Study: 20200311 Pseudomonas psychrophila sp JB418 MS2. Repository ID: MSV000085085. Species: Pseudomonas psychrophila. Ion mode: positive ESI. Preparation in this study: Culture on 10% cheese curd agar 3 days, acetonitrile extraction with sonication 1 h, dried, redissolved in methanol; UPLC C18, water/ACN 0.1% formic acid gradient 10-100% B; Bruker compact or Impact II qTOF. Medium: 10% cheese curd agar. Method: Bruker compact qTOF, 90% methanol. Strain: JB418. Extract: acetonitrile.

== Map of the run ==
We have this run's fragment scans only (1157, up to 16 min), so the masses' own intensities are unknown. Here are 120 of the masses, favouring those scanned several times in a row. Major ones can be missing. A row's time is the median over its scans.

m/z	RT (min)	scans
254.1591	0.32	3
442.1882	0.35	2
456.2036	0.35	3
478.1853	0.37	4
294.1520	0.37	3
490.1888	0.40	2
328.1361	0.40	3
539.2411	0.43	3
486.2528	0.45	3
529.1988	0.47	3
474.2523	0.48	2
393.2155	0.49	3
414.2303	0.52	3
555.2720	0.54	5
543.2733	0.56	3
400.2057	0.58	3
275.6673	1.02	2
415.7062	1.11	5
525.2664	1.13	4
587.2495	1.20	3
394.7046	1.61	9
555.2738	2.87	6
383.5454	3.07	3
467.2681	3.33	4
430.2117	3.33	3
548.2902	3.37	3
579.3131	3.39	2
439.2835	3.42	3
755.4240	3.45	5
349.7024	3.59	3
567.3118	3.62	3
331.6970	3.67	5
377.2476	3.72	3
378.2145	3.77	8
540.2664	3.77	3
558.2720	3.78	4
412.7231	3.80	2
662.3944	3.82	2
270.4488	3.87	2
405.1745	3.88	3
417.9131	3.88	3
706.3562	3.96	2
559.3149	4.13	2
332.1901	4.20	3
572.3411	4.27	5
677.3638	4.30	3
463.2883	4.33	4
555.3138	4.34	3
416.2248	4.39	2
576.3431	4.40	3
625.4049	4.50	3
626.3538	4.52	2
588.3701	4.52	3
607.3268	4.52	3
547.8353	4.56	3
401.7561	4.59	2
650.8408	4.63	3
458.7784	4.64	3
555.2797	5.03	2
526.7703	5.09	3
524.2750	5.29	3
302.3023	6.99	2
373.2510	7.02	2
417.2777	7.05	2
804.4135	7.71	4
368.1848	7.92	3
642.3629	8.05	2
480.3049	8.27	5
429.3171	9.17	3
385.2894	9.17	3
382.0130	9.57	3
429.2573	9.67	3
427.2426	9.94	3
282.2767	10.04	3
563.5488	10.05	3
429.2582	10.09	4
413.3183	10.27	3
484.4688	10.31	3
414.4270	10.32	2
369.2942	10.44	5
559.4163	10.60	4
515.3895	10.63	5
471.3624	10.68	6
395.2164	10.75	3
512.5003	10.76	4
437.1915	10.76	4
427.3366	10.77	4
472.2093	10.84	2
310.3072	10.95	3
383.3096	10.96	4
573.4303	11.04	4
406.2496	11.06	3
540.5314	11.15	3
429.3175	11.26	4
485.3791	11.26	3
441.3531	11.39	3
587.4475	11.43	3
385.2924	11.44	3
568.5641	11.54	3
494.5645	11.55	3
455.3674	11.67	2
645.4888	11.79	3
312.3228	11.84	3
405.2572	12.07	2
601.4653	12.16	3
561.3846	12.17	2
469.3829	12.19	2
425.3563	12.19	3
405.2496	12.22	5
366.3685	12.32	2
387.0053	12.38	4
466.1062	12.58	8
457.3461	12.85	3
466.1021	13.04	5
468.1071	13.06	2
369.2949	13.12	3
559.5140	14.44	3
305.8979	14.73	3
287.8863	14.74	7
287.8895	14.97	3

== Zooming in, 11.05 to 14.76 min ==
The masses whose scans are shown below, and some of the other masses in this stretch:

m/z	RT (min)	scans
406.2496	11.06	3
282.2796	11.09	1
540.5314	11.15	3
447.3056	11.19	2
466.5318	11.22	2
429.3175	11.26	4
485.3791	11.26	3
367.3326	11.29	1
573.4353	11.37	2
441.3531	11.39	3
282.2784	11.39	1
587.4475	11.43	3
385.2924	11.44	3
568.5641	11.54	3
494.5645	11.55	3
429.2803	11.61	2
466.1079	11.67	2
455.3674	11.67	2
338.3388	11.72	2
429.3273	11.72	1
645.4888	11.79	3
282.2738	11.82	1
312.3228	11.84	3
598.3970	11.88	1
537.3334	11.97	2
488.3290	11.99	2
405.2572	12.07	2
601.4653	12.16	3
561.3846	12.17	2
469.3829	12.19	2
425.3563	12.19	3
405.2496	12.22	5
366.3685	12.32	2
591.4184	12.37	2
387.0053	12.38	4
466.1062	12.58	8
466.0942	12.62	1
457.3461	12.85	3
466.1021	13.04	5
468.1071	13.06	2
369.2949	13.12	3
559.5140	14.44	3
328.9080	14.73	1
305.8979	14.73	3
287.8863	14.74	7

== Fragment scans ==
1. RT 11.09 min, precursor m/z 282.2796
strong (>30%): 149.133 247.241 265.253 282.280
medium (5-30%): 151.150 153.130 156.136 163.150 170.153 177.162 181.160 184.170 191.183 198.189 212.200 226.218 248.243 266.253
Ion formula C18H36NO+; adduct and structure open.
Fragment ions: m/z 282.280 C18H36NO+ (precursor) | m/z 265.253 C18H33O+ (NH3 lost) | m/z 247.241 C18H31+ (H2O + NH3 lost) | m/z 212.200 C13H26NO+ (C5H10 lost) | m/z 184.170 C11H22NO+ (C7H14 lost) | m/z 170.153 C10H20NO+ | m/z 149.133 C11H17+

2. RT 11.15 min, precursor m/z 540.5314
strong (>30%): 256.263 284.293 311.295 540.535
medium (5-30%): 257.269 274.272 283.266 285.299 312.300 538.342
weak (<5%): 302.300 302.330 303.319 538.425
Ion formula C34H70NO3+; adduct and structure open.
Fragment ions: m/z 540.535 C34H70NO3+ (precursor) | m/z 311.295 C20H39O2+ | m/z 284.293 C18H38NO+ | m/z 274.272 C16H36NO2+ | m/z 256.263 C16H34NO+

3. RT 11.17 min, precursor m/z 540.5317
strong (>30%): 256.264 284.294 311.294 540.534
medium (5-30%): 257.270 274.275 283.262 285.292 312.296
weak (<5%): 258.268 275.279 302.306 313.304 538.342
Ion formula C34H70NO3+; adduct and structure open.
Fragment ions: m/z 540.534 C34H70NO3+ (precursor) | m/z 311.294 C20H39O2+ | m/z 284.294 C18H38NO+ | m/z 283.262 C18H35O2+ | m/z 274.275 C16H36NO2+ | m/z 256.264 C16H34NO+

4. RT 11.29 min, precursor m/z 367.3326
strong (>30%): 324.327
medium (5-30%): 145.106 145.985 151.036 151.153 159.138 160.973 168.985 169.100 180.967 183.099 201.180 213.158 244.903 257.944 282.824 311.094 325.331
Ion formula probably C22H43N2O2+.
Fragment ions: m/z 324.327 C21H42NO+ (HNCO lost) | m/z 213.158 C11H21N2O2+ | m/z 169.100 C13H13+ | m/z 159.138 C9H19O2+

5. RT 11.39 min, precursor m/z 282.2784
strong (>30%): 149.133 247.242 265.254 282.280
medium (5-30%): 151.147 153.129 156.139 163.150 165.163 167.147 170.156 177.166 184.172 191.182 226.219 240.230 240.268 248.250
Ion formula C18H36NO+; adduct and structure open.
Fragment ions: m/z 282.280 C18H36NO+ (precursor) | m/z 265.254 C18H33O+ (NH3 lost) | m/z 247.242 C18H31+ (H2O + NH3 lost) | m/z 240.268 C16H34N+ (C2H2O lost) | m/z 165.163 C12H21+ | m/z 156.139 C9H18NO+ | m/z 151.147 C11H19+ | m/z 149.133 C11H17+

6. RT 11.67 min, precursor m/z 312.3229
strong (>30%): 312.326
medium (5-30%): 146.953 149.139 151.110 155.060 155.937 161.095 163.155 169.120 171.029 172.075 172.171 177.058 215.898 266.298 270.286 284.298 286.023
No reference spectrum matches. Formula: undetermined.

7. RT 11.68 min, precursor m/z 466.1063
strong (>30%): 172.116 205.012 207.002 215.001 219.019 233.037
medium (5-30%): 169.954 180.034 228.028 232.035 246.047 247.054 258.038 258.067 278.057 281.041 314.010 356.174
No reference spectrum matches. Candidate ion formulas, none certain: C23H20N3O6S+, score 0.09.

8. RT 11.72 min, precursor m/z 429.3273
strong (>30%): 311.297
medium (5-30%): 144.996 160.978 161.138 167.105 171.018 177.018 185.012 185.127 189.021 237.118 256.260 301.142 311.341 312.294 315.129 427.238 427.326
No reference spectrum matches. Formula: undetermined. Low-mass fragments fit 161.138 C6H17N4O+.

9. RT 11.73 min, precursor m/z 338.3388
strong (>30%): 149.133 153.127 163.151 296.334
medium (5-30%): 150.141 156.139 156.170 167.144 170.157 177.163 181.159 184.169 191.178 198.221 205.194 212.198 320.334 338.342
Likely formula C22H43NO ([M+H]+, ion C22H44NO+).
Fragment ions: m/z 338.342 C22H44NO+ (precursor) | m/z 198.221 C13H28N+ | m/z 184.169 C11H22NO+ | m/z 181.159 C12H21O+ | m/z 177.163 C13H21+ | m/z 167.144 C11H19O+ | m/z 156.139 C9H18NO+ | m/z 153.127 C10H17O+ | m/z 149.133 C11H17+

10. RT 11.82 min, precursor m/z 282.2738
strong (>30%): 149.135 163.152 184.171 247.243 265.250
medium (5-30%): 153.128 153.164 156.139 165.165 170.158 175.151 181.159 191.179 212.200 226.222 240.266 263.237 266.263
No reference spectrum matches. Formula: undetermined.

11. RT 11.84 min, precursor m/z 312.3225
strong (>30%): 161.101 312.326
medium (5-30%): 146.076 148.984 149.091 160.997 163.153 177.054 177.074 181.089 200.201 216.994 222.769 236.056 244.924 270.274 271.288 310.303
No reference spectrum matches. Formula: undetermined. Mass differences fit C3H6 to 270.274.

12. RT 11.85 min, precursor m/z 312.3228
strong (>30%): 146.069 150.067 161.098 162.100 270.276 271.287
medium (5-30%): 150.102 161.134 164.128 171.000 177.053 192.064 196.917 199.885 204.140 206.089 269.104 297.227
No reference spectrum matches. Formula: undetermined. Mass differences fit C3H6 to 270.276.

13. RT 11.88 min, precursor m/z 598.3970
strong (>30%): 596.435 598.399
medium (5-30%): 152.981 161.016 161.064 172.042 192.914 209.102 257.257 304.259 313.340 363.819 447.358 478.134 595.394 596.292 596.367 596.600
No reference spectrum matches. Formula: undetermined.

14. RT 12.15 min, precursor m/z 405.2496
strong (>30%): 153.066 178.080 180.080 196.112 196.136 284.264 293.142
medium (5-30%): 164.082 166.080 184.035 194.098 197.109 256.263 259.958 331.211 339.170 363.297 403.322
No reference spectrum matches. Formula: undetermined.

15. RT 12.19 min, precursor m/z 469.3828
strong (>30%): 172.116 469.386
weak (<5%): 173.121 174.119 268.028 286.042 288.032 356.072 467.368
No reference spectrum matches. Candidate ion formulas, none certain: C27H53N2O2S+, score 0.38.

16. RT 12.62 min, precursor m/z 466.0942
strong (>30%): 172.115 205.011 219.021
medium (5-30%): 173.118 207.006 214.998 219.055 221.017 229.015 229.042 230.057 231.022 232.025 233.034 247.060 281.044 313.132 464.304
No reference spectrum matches. Candidate ion formulas, none certain: C16H24N3O9S2+, score 0.14.

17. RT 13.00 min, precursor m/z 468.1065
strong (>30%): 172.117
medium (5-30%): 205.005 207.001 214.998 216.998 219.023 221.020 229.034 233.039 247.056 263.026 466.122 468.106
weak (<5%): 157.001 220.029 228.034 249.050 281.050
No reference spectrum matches. Candidate ion formulas, none certain: C19H22N3O9S+, score 0.19.

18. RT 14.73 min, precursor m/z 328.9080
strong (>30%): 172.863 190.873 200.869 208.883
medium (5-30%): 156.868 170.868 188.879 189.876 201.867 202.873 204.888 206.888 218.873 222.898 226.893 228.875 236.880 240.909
Likely inorganic or metal-containing ion.

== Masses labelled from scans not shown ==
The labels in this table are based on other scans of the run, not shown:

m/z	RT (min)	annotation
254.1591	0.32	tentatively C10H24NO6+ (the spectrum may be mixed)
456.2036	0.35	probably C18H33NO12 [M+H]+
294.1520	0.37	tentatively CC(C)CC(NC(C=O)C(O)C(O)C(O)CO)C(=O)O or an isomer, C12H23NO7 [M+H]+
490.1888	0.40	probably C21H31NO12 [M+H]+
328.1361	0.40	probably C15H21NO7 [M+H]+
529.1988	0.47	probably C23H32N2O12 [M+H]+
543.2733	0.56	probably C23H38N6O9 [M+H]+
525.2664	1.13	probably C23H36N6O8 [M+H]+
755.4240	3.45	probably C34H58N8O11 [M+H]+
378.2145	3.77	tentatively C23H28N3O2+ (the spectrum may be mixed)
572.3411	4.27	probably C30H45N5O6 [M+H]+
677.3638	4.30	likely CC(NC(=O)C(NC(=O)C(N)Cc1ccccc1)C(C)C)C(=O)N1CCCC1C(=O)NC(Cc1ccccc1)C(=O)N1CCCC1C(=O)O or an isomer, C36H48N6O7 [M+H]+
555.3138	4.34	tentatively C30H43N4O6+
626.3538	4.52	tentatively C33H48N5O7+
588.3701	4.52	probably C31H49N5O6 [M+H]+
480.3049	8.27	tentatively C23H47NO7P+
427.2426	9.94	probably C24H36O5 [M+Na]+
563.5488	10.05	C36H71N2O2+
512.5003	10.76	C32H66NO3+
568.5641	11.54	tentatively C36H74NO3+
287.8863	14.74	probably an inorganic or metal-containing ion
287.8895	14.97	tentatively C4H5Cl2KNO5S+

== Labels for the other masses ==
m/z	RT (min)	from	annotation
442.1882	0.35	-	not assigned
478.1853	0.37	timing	probably [M+Na]+ of the molecule that gives 456.2036 (C18H33NO12)
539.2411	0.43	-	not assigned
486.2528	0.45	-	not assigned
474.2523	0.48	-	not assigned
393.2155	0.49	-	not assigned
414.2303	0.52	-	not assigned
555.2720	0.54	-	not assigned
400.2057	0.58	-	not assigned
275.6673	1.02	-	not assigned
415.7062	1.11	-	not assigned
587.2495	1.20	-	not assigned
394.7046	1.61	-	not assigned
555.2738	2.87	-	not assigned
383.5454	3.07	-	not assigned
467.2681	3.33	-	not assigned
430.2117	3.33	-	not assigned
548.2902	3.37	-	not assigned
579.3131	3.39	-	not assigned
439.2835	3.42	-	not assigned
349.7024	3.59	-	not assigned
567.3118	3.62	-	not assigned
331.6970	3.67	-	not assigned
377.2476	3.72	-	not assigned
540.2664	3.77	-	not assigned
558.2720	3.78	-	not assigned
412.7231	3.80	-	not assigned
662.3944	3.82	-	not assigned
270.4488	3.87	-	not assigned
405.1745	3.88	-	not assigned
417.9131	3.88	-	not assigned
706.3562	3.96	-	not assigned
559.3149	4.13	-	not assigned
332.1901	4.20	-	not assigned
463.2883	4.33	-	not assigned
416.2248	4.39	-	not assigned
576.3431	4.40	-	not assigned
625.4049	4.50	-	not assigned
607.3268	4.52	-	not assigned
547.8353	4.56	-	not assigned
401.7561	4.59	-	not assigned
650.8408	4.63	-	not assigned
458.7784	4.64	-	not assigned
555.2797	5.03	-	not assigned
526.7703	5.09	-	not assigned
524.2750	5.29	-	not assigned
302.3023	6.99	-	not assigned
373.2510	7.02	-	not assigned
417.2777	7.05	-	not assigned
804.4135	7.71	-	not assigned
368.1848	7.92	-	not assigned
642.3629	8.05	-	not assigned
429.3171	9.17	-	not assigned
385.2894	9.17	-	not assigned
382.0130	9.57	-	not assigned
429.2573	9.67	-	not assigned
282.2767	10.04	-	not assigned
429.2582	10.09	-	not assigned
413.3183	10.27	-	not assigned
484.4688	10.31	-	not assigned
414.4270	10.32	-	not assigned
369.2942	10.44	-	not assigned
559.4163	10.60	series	probably a PEG-type polymer or detergent, in a series with steps of C2H4O
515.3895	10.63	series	probably a PEG-type polymer or detergent, in a series with steps of C2H4O
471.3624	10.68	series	probably a PEG-type polymer or detergent, in a series with steps of C2H4O
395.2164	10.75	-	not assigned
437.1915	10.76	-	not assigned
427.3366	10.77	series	probably a PEG-type polymer or detergent, in a series with steps of C2H4O
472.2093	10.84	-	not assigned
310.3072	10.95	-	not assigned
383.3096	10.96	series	probably a PEG-type polymer or detergent, in a series with steps of C2H4O
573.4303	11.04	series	probably a PEG-type polymer or detergent, in a series with steps of C2H4O
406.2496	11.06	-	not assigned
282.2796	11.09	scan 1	C18H36NO+
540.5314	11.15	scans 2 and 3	C34H70NO3+
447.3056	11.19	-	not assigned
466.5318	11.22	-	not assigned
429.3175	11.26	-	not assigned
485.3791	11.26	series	probably a PEG-type polymer or detergent, in a series with steps of C2H4O
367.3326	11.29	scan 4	tentatively C22H43N2O2+
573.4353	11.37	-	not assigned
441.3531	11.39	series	probably a PEG-type polymer or detergent, in a series with steps of C2H4O
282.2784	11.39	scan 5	C18H36NO+
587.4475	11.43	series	probably a PEG-type polymer or detergent, in a series with steps of C2H4O
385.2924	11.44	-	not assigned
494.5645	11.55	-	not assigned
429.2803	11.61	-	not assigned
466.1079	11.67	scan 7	not assigned
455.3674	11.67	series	probably a PEG-type polymer or detergent, in a series with steps of C2H4O
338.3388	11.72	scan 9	probably C22H43NO [M+H]+
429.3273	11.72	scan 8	not assigned
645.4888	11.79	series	probably a PEG-type polymer or detergent, in a series with steps of C2H4O
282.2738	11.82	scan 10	not assigned
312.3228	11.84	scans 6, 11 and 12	not assigned
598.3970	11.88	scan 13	not assigned
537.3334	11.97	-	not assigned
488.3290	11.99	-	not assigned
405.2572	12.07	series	probably a PEG-type polymer or detergent, in a series with steps of C2H4O
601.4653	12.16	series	probably a PEG-type polymer or detergent, in a series with steps of C2H4O
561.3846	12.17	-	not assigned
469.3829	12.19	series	probably a PEG-type polymer or detergent, in a series with steps of C2H4O
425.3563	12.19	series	probably a PEG-type polymer or detergent, in a series with steps of C2H4O
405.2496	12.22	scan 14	not assigned
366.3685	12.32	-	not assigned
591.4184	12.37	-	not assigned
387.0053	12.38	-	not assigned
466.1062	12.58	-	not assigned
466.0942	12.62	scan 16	not assigned
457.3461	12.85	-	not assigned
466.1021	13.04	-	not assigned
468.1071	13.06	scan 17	not assigned
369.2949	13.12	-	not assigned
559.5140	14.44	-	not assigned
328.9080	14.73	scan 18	probably an inorganic or metal-containing ion
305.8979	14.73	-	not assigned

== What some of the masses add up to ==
- At 0.35 min, 2 masses probably come from one molecule, C18H33NO12: 456.2036 [M+H]+ and 478.1853 [M+Na]+.